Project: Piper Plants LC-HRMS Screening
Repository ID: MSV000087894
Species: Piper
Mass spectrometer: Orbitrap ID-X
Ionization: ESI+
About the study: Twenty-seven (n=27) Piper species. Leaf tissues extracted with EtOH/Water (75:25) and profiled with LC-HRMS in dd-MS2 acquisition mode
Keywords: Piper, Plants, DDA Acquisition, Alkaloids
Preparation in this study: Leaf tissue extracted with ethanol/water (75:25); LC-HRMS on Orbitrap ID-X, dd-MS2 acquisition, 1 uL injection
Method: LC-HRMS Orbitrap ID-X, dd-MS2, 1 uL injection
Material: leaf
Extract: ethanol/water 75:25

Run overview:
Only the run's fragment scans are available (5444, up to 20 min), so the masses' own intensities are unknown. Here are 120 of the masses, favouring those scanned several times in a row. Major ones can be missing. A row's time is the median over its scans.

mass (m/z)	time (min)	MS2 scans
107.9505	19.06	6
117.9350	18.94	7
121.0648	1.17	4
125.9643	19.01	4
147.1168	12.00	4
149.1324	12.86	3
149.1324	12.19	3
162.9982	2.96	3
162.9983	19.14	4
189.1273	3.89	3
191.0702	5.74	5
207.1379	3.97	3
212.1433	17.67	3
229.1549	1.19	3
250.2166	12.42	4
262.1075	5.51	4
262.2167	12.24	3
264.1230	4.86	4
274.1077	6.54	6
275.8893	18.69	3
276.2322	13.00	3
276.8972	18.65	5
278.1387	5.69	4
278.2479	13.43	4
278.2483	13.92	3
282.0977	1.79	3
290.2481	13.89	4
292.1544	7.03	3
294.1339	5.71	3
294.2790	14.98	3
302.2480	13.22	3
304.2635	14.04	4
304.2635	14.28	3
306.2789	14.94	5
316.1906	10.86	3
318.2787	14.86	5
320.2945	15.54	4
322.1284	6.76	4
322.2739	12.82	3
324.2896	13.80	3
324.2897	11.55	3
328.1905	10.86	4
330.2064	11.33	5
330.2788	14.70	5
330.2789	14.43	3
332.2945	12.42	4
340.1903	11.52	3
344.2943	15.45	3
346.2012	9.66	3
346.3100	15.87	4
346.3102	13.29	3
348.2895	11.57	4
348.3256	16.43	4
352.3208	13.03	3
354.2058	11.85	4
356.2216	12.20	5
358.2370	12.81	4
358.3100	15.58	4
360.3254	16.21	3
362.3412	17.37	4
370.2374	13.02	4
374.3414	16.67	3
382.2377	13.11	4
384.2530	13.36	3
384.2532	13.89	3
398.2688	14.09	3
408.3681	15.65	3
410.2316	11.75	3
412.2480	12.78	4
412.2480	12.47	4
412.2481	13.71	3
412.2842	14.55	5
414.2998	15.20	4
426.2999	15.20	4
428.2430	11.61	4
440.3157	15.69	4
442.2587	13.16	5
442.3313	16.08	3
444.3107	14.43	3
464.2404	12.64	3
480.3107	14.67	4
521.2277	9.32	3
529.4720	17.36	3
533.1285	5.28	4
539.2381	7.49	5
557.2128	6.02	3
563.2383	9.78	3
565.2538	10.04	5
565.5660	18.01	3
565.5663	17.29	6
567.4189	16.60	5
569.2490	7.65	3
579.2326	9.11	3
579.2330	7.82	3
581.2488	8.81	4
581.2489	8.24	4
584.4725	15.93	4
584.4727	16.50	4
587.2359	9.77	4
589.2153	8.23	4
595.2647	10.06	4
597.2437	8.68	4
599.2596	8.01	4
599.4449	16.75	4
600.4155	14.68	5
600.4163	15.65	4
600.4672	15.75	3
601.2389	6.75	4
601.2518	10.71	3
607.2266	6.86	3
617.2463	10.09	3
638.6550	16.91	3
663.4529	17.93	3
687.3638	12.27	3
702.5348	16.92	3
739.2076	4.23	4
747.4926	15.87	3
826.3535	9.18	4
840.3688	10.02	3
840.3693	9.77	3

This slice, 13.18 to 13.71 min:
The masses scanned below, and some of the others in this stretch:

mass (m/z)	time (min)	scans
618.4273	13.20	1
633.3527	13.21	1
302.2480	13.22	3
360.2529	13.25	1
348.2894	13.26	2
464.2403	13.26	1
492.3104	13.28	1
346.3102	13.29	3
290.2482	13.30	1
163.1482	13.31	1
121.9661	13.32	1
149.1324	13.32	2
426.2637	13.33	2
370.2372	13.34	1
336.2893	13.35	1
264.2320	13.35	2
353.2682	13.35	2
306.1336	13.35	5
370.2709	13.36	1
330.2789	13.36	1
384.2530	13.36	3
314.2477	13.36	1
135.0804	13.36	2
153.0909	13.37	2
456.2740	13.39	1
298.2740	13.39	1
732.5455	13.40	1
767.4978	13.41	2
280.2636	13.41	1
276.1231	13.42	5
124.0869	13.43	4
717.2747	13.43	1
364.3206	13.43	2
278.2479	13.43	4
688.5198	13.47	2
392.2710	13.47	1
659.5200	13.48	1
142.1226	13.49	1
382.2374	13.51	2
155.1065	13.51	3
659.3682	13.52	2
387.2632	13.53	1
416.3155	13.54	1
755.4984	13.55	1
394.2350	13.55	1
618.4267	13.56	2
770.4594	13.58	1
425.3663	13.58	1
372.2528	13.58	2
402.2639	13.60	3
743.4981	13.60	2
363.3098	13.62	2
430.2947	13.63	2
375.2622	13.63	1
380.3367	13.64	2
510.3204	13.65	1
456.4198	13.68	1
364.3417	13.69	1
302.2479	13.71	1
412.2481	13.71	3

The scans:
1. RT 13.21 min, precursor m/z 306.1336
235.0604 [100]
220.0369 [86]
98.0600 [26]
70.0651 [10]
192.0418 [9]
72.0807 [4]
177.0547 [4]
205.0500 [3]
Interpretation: Composition C16H20NO5+; not identified further.
Peak formulas, by exact mass: m/z 235.0604 C12H11O5+ | m/z 220.0369 C11H8O5+• | m/z 98.0600 C5H8NO+ | m/z 70.0651 C4H8N+

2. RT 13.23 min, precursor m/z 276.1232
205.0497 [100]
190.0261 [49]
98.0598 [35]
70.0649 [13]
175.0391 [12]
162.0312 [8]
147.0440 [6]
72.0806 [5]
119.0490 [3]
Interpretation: Composition C15H18NO4+; not identified further.
Peak formulas, by exact mass: m/z 205.0497 C11H9O4+ | m/z 190.0261 C10H6O4+• | m/z 175.0391 C10H7O3+ | m/z 147.0440 C9H7O2+ | m/z 98.0598 C5H8NO+ | m/z 72.0806 C4H10N+ | m/z 70.0649 C4H8N+

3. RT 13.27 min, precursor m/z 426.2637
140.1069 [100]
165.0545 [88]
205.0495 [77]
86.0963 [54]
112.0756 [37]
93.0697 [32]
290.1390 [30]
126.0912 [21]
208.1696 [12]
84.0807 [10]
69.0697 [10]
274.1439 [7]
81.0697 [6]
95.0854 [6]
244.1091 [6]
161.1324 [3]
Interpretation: Likely formula C26H35NO4 ([M+H]+, ion C26H36NO4+).
Peak formulas, by exact mass: m/z 290.1390 C16H20NO4+ | m/z 274.1439 C16H20NO3+ | m/z 208.1696 C13H22NO+ | m/z 205.0495 C11H9O4+ | m/z 165.0545 C9H9O3+ | m/z 140.1069 C8H14NO+ | m/z 126.0912 C7H12NO+ | m/z 112.0756 C6H10NO+ | m/z 95.0854 C7H11+ | m/z 93.0697 C7H9+ | m/z 86.0963 C5H12N+ | m/z 84.0807 C5H10N+ | m/z 81.0697 C6H9+ | m/z 69.0697 C5H9+

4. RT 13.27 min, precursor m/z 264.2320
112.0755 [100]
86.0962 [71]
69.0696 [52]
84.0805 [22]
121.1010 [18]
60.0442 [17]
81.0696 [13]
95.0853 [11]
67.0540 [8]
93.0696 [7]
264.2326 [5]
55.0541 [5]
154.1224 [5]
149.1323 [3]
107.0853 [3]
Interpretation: Tentatively the lipid FA 12:2 amide of piperidine (C17H29NO, [M+H]+).
Peak formulas, by exact mass: m/z 264.2326 C17H30NO+ precursor | m/z 154.1224 C9H16NO+ | m/z 121.1010 C9H13+ | m/z 112.0755 C6H10NO+ | m/z 95.0853 C7H11+ | m/z 93.0696 C7H9+ | m/z 86.0962 C5H12N+ | m/z 84.0805 C5H10N+ | m/z 81.0696 C6H9+ | m/z 69.0696 C5H9+ | m/z 67.0540 C5H7+ | m/z 60.0442 C2H6NO+ | m/z 55.0541 C4H7+

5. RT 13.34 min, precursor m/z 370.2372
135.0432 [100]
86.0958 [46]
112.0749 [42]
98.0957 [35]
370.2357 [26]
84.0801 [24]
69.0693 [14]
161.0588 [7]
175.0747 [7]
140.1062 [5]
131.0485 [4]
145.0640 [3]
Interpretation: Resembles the [M+H]+ spectrum of Piperolein B (O=C(CCCCCCC=Cc1ccc2c(c1)OCO2)N1CCCCC1, m/z 344.2220); the precursor differs by +C2H2. Ion C23H32NO3+, neutral C23H31NO3. Most simply C2H2 more (two carbons and a double bond), position undetermined. The scaffold is a hypothesis.
Peak formulas, by exact mass: m/z 370.2357 C23H32NO3+ precursor | m/z 175.0747 C11H11O2+ | m/z 161.0588 C10H9O2+ | m/z 145.0640 C10H9O+ | m/z 140.1062 C8H14NO+ | m/z 135.0432 C8H7O2+ | m/z 131.0485 C9H7O+ | m/z 112.0749 C6H10NO+ | m/z 98.0957 C6H12N+ | m/z 86.0958 C5H12N+ | m/z 84.0801 C5H10N+ | m/z 69.0693 C5H9+

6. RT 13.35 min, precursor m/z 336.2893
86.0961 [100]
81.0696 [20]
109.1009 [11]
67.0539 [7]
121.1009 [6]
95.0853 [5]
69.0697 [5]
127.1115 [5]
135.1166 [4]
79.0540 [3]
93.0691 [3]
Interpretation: Tentatively the lipid FA 16:2;O amide of piperidine (C21H37NO2, [M+H]+).
Peak formulas, by exact mass: m/z 127.1115 C8H15O+ | m/z 121.1009 C9H13+ | m/z 109.1009 C8H13+ | m/z 95.0853 C7H11+ | m/z 86.0961 C5H12N+ | m/z 81.0696 C6H9+ | m/z 69.0697 C5H9+ | m/z 67.0539 C5H7+

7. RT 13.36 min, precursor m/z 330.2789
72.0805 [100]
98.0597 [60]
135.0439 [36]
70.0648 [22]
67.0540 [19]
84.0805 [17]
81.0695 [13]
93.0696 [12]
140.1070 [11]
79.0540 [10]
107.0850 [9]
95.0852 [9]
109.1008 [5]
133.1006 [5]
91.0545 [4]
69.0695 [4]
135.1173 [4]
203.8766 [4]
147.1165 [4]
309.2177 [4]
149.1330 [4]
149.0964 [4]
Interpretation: Tentatively the lipid FA 18:4 amide of pyrrolidine (C22H35NO, [M+H]+).
Peak formulas, by exact mass: m/z 147.1165 C11H15+ | m/z 140.1070 C8H14NO+ | m/z 135.1173 C10H15+ | m/z 133.1006 C10H13+ | m/z 109.1008 C8H13+ | m/z 107.0850 C8H11+ | m/z 98.0597 C5H8NO+ | m/z 95.0852 C7H11+ | m/z 93.0696 C7H9+ | m/z 91.0545 C7H7+ | m/z 84.0805 C5H10N+ | m/z 81.0695 C6H9+ | m/z 79.0540 C6H7+ | m/z 72.0805 C4H10N+ | m/z 70.0648 C4H8N+ | m/z 69.0695 C5H9+ | m/z 67.0540 C5H7+

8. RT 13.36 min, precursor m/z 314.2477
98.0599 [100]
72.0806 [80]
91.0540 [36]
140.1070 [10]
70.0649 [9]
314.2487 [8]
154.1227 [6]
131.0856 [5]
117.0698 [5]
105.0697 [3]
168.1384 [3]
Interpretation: Composition C21H32NO+; not identified further.
Peak formulas, by exact mass: m/z 314.2487 C21H32NO+ precursor | m/z 154.1227 C9H16NO+ | m/z 140.1070 C8H14NO+ | m/z 131.0856 C10H11+ | m/z 117.0698 C9H9+ | m/z 98.0599 C5H8NO+ | m/z 91.0540 C7H7+ | m/z 72.0806 C4H10N+ | m/z 70.0649 C4H8N+

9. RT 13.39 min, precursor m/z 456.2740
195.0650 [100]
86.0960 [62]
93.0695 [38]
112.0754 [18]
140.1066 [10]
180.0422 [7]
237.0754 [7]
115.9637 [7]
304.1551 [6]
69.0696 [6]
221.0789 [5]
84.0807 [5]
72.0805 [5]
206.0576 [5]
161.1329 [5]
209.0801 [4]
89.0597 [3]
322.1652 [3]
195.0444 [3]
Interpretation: Best ion formula, uncertain: C27H38NO5+.
Peak formulas, by exact mass: m/z 237.0754 C12H13O5+ | m/z 209.0801 C11H13O4+ | m/z 195.0650 C10H11O4+ | m/z 161.1329 C12H17+ | m/z 140.1066 C8H14NO+ | m/z 112.0754 C6H10NO+ | m/z 93.0695 C7H9+ | m/z 86.0960 C5H12N+ | m/z 84.0807 C5H10N+ | m/z 72.0805 C4H10N+ | m/z 69.0696 C5H9+

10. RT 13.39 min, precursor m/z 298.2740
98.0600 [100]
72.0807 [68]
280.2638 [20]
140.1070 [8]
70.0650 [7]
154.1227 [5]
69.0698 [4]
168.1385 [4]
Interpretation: Likely formula C18H35NO2 ([M+H]+, ion C18H36NO2+). Class: Pyrrolidines.
Peak formulas, by exact mass: m/z 280.2638 C18H34NO+ | m/z 154.1227 C9H16NO+ | m/z 140.1070 C8H14NO+ | m/z 98.0600 C5H8NO+ | m/z 72.0807 C4H10N+ | m/z 70.0650 C4H8N+
Candidates for C18H35NO2 [M+H]+, with the chance of each: 3-hydroxy-1-pyrrolidin-1-yltetradecan-1-one, CCCCCCCCCCCC(O)CC(=O)N1CCCC1 (in silico) 0.08 | O=C(CCCCCCCCCCCCCO)N1CCCC1 (in silico) 0.06 | not listed 0.86

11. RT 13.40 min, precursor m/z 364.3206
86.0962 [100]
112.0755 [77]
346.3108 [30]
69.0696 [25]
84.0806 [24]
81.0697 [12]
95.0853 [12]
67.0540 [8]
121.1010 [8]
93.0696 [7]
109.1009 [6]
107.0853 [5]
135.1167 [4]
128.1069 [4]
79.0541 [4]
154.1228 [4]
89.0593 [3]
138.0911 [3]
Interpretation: Tentatively the lipid FA 18:2;O amide of piperidine (C23H41NO2, [M+H]+).
Peak formulas, by exact mass: m/z 346.3108 C23H40NO+ | m/z 135.1167 C10H15+ | m/z 128.1069 C7H14NO+ | m/z 121.1010 C9H13+ | m/z 112.0755 C6H10NO+ | m/z 109.1009 C8H13+ | m/z 107.0853 C8H11+ | m/z 95.0853 C7H11+ | m/z 93.0696 C7H9+ | m/z 86.0962 C5H12N+ | m/z 84.0806 C5H10N+ | m/z 81.0697 C6H9+ | m/z 69.0696 C5H9+ | m/z 67.0540 C5H7+

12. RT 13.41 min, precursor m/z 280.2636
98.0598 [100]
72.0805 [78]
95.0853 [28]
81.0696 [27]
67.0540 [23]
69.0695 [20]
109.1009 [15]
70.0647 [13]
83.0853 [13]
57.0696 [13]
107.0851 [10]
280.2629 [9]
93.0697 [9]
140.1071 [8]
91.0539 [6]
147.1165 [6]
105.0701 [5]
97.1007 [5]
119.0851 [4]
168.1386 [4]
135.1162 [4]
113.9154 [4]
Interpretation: Appears at about the same time as scan 10, and the two masses fit one molecule, C18H35NO2, as [M+H]+ there and [M+H-H2O]+ here. Without that clue: Tentatively the lipid FA 14:1 amide of pyrrolidine (C18H33NO, [M+H]+).
Peak formulas, by exact mass: m/z 280.2629 C18H34NO+ precursor | m/z 168.1386 C10H18NO+ | m/z 147.1165 C11H15+ | m/z 140.1071 C8H14NO+ | m/z 119.0851 C9H11+ | m/z 109.1009 C8H13+ | m/z 107.0851 C8H11+ | m/z 105.0701 C8H9+ | m/z 98.0598 C5H8NO+ | m/z 97.1007 C7H13+ | m/z 95.0853 C7H11+ | m/z 93.0697 C7H9+ | m/z 91.0539 C7H7+ | m/z 83.0853 C6H11+ | m/z 81.0696 C6H9+ | m/z 72.0805 C4H10N+ | m/z 70.0647 C4H8N+ | m/z 69.0695 C5H9+ | m/z 67.0540 C5H7+ | m/z 57.0696 C4H9+

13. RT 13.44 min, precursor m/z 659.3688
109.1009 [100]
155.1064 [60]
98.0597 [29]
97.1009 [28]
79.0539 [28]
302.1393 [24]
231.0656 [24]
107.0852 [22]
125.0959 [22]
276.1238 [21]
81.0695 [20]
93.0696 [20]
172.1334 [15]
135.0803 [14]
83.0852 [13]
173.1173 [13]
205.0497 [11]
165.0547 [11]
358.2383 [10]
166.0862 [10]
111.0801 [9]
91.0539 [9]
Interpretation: By mass alone: 173.1173 C9H17O3+, 172.1334 C9H18NO2+, 166.0862 C9H12NO2+, 155.1064 C9H15O2+, 135.0803 C9H11O+, 125.0959 C8H13O+, 111.0801 C7H11O+, 109.1009 C8H13+, 107.0852 C8H11+, 98.0597 C5H8NO+, 97.1009 C7H13+, 93.0696 C7H9+, 91.0539 C7H7+, 83.0852 C6H11+, 81.0695 C6H9+, 79.0539 C6H7+.

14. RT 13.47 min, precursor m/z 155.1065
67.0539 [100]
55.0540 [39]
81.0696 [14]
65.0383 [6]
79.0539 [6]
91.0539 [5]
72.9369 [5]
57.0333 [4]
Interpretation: Composition C9H15O2+; not identified further.
Peak formulas, by exact mass: m/z 91.0539 C7H7+ | m/z 81.0696 C6H9+ | m/z 79.0539 C6H7+ | m/z 67.0539 C5H7+ | m/z 65.0383 C5H5+ | m/z 55.0540 C4H7+

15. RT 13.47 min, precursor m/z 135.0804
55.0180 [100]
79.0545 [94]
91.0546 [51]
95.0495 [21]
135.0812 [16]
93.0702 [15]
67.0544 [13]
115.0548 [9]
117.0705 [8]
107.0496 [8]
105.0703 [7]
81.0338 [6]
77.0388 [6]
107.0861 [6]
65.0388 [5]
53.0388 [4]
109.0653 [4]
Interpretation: Composition C9H11O+; not identified further.
Peak formulas, by exact mass: m/z 135.0812 C9H11O+ precursor | m/z 117.0705 C9H9+ | m/z 107.0861 C8H11+ | m/z 107.0496 C7H7O+ | m/z 105.0703 C8H9+ | m/z 95.0495 C6H7O+ | m/z 93.0702 C7H9+ | m/z 91.0546 C7H7+ | m/z 81.0338 C5H5O+ | m/z 79.0545 C6H7+ | m/z 77.0388 C6H5+ | m/z 67.0544 C5H7+ | m/z 65.0388 C5H5+ | m/z 55.0180 C3H3O+ | m/z 53.0388 C4H5+

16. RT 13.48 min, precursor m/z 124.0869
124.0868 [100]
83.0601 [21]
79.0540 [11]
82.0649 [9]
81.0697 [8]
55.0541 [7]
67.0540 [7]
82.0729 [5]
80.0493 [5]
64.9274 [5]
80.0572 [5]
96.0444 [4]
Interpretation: Composition C6H10N3+; not identified further.
Peak formulas, by exact mass: m/z 124.0868 C6H10N3+ precursor | m/z 83.0601 C4H7N2+ | m/z 82.0649 C5H8N+ | m/z 80.0493 C5H6N+ | m/z 67.0540 C5H7+ | m/z 55.0541 C4H7+

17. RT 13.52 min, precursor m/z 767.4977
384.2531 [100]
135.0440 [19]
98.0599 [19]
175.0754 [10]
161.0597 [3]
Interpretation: Composition C48H67N2O6+; not identified further. Class: Benzodioxoles.
Peak formulas, by exact mass: m/z 384.2531 C24H34NO3+ | m/z 175.0754 C11H11O2+ | m/z 135.0440 C8H7O2+ | m/z 98.0599 C5H8NO+

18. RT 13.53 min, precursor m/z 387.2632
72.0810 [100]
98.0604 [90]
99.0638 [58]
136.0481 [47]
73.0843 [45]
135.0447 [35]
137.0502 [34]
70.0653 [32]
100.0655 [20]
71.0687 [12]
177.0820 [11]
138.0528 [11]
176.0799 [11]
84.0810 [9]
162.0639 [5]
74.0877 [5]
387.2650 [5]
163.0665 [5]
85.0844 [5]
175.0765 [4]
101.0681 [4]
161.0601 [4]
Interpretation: By mass alone: 98.0604 C5H8NO+, 84.0810 C5H10N+, 72.0810 C4H10N+, 70.0653 C4H8N+.

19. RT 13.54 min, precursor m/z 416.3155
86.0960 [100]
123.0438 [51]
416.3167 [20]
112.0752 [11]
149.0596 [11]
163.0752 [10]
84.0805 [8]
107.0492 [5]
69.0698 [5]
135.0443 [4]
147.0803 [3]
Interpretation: Composition C26H42NO3+; not identified further.
Peak formulas, by exact mass: m/z 416.3167 C26H42NO3+ precursor | m/z 163.0752 C10H11O2+ | m/z 149.0596 C9H9O2+ | m/z 135.0443 C8H7O2+ | m/z 123.0438 C7H7O2+ | m/z 112.0752 C6H10NO+ | m/z 107.0492 C7H7O+ | m/z 86.0960 C5H12N+ | m/z 84.0805 C5H10N+ | m/z 69.0698 C5H9+

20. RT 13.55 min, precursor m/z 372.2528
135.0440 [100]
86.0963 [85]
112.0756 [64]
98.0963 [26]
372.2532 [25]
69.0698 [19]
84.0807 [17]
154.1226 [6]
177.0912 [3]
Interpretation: Level 3: related to the [M+H]+ ion of Piperolein B, O=C(CCCCCCC=Cc1ccc2c(c1)OCO2)N1CCCCC1, with +C2H4 (+28.0313 Da). Ion C23H34NO3+, neutral C23H33NO3. The link is tentative.
Peak formulas, by exact mass: m/z 372.2532 C23H34NO3+ precursor | m/z 177.0912 C11H13O2+ | m/z 154.1226 C9H16NO+ | m/z 135.0440 C8H7O2+ | m/z 112.0756 C6H10NO+ | m/z 98.0963 C6H12N+ | m/z 86.0963 C5H12N+ | m/z 84.0807 C5H10N+ | m/z 69.0698 C5H9+

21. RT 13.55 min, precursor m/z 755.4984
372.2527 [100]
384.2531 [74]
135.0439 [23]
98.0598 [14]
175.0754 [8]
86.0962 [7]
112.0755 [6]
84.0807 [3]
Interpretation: By mass alone: 112.0755 C6H10NO+, 98.0598 C5H8NO+, 86.0962 C5H12N+. Ranked ion formulas (unconfirmed): C47H67N2O6+ 0.10.

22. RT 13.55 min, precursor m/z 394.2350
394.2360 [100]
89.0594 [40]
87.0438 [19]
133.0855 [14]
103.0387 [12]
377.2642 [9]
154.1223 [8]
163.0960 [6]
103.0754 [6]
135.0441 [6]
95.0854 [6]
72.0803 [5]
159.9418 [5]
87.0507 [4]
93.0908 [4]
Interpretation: Appears at about the same time as scan 20, and the two masses fit one molecule, C23H33NO3, as [M+H]+ there and [M+Na]+ here. The ion is then C23H33NNaO3+.
Peak formulas, by exact mass: m/z 394.2360 C23H33NNaO3+ precursor | m/z 154.1223 C9H16NO+ | m/z 135.0441 C8H7O2+ | m/z 103.0754 C5H11O2+ | m/z 103.0387 C4H7O3+ | m/z 95.0854 C7H11+ | m/z 87.0438 C4H7O2+ | m/z 72.0803 C4H10N+

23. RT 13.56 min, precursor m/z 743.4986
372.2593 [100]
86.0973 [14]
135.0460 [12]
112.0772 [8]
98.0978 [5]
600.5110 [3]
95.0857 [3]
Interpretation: Appears at about the same time as scan 20, and the two masses fit one molecule, C23H33NO3, as [M+H]+ there and [2M+H]+ here. So this ion is probably C46H67N2O6+.

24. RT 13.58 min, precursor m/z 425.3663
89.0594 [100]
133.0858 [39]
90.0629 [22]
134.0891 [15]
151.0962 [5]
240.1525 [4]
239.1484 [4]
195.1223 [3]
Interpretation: Likely Laureth-5, CCCCCCCCCCCCOCCOCCOCCOCCOCCO or a close isomer (C22H46O6, [M+NH4]+). Class: Organooxygen compounds. The selected precursor is its M+1 isotope peak.

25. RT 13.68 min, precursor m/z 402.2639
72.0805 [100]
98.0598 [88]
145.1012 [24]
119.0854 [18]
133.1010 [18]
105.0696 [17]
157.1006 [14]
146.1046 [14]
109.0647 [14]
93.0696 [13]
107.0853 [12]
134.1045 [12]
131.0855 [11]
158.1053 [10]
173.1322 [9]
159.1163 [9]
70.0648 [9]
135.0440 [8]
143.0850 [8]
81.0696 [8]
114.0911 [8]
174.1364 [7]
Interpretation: Best ion formula, uncertain: C24H36NO4+.
Peak formulas, by exact mass: m/z 173.1322 C13H17+ | m/z 159.1163 C12H15+ | m/z 157.1006 C12H13+ | m/z 145.1012 C11H13+ | m/z 143.0850 C11H11+ | m/z 135.0440 C8H7O2+ | m/z 133.1010 C10H13+ | m/z 131.0855 C10H11+ | m/z 119.0854 C9H11+ | m/z 114.0911 C6H12NO+ | m/z 109.0647 C7H9O+ | m/z 107.0853 C8H11+ | m/z 105.0696 C8H9+ | m/z 98.0598 C5H8NO+ | m/z 93.0696 C7H9+ | m/z 81.0696 C6H9+ | m/z 72.0805 C4H10N+ | m/z 70.0648 C4H8N+

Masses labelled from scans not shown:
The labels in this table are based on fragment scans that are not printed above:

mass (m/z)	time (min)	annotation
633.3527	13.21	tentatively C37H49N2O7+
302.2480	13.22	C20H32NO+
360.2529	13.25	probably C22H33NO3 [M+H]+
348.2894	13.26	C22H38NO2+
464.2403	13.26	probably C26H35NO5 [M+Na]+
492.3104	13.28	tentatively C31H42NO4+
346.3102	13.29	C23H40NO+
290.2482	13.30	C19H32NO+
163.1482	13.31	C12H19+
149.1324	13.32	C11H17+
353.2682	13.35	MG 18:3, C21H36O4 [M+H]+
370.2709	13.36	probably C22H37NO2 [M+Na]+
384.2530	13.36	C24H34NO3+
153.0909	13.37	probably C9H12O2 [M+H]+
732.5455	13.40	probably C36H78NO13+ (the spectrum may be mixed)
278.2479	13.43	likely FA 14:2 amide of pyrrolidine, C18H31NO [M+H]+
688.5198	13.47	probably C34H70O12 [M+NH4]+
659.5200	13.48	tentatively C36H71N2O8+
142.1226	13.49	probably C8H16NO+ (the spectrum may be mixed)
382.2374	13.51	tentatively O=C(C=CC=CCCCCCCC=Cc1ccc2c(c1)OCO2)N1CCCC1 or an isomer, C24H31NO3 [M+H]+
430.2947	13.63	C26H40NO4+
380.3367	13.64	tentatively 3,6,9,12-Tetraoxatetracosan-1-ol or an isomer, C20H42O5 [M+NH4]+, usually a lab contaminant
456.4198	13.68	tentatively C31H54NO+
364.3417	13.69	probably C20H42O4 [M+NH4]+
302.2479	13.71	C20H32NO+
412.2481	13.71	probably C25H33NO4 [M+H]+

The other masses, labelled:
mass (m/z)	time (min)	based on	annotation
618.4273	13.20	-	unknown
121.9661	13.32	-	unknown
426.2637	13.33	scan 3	probably C26H35NO4 [M+H]+
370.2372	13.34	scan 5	probably C23H31NO3 [M+H]+
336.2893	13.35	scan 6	tentatively FA 16:2;O amide of piperidine, C21H37NO2 [M+H]+
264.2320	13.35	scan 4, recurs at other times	tentatively FA 12:2 amide of piperidine, C17H29NO [M+H]+ (perhaps background, or a peak's tail)
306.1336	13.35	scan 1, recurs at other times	C16H20NO5+ (perhaps background, or a peak's tail)
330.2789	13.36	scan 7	tentatively FA 18:4 amide of pyrrolidine, C22H35NO [M+H]+
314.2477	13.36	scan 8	C21H32NO+
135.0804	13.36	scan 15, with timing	probably [M+H-H2O]+ of the molecule that gives 153.0909 (C9H12O2)
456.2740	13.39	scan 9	tentatively C27H38NO5+
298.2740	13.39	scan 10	probably C18H35NO2 [M+H]+
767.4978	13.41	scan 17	C48H67N2O6+
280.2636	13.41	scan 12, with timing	tentatively FA 14:1 amide of pyrrolidine, C18H33NO [M+H]+, though it may just be [M+H-H2O]+ of the molecule that gives 298.2740 (C18H35NO2)
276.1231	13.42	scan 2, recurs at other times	C15H18NO4+ (perhaps background, or a peak's tail)
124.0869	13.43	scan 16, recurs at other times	C6H10N3+ (perhaps background, or a peak's tail)
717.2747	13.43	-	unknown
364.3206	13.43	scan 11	tentatively FA 18:2;O amide of piperidine, C23H41NO2 [M+H]+
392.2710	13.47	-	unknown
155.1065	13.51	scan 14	C9H15O2+
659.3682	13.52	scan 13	unknown
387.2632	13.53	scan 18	unknown
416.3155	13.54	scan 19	C26H42NO3+
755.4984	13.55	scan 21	unknown
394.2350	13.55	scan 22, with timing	probably [M+Na]+ of the molecule that gives 372.2528 (C23H33NO3)
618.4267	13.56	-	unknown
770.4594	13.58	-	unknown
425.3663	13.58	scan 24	perhaps an isotope peak of C22H50NO6+
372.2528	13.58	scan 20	probably C23H33NO3 [M+H]+
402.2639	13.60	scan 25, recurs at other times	tentatively C24H36NO4+ (perhaps background, or a peak's tail)
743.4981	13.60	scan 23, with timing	probably [2M+H]+ of the molecule that gives 372.2528 (C23H33NO3)
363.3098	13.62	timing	probably [M+H]+ of the molecule that gives 380.3367 (tentatively 3,6,9,12-Tetraoxatetracosan-1-ol or an isomer), usually a lab contaminant
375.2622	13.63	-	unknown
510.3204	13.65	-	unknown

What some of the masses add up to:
- At 13.37 min, 2 masses probably come from one molecule, C9H12O2: 153.0909 [M+H]+ and 135.0804 [M+H-H2O]+.
- At 13.58 min, 3 masses probably come from one molecule, C23H33NO3: 372.2528 [M+H]+, 394.2350 [M+Na]+ and 743.4981 [2M+H]+.
- At 13.64 min, 2 masses probably come from one molecule, tentatively 3,6,9,12-Tetraoxatetracosan-1-ol or an isomer (C20H42O5), usually a lab contaminant: 380.3367 [M+NH4]+ and 363.3098 [M+H]+.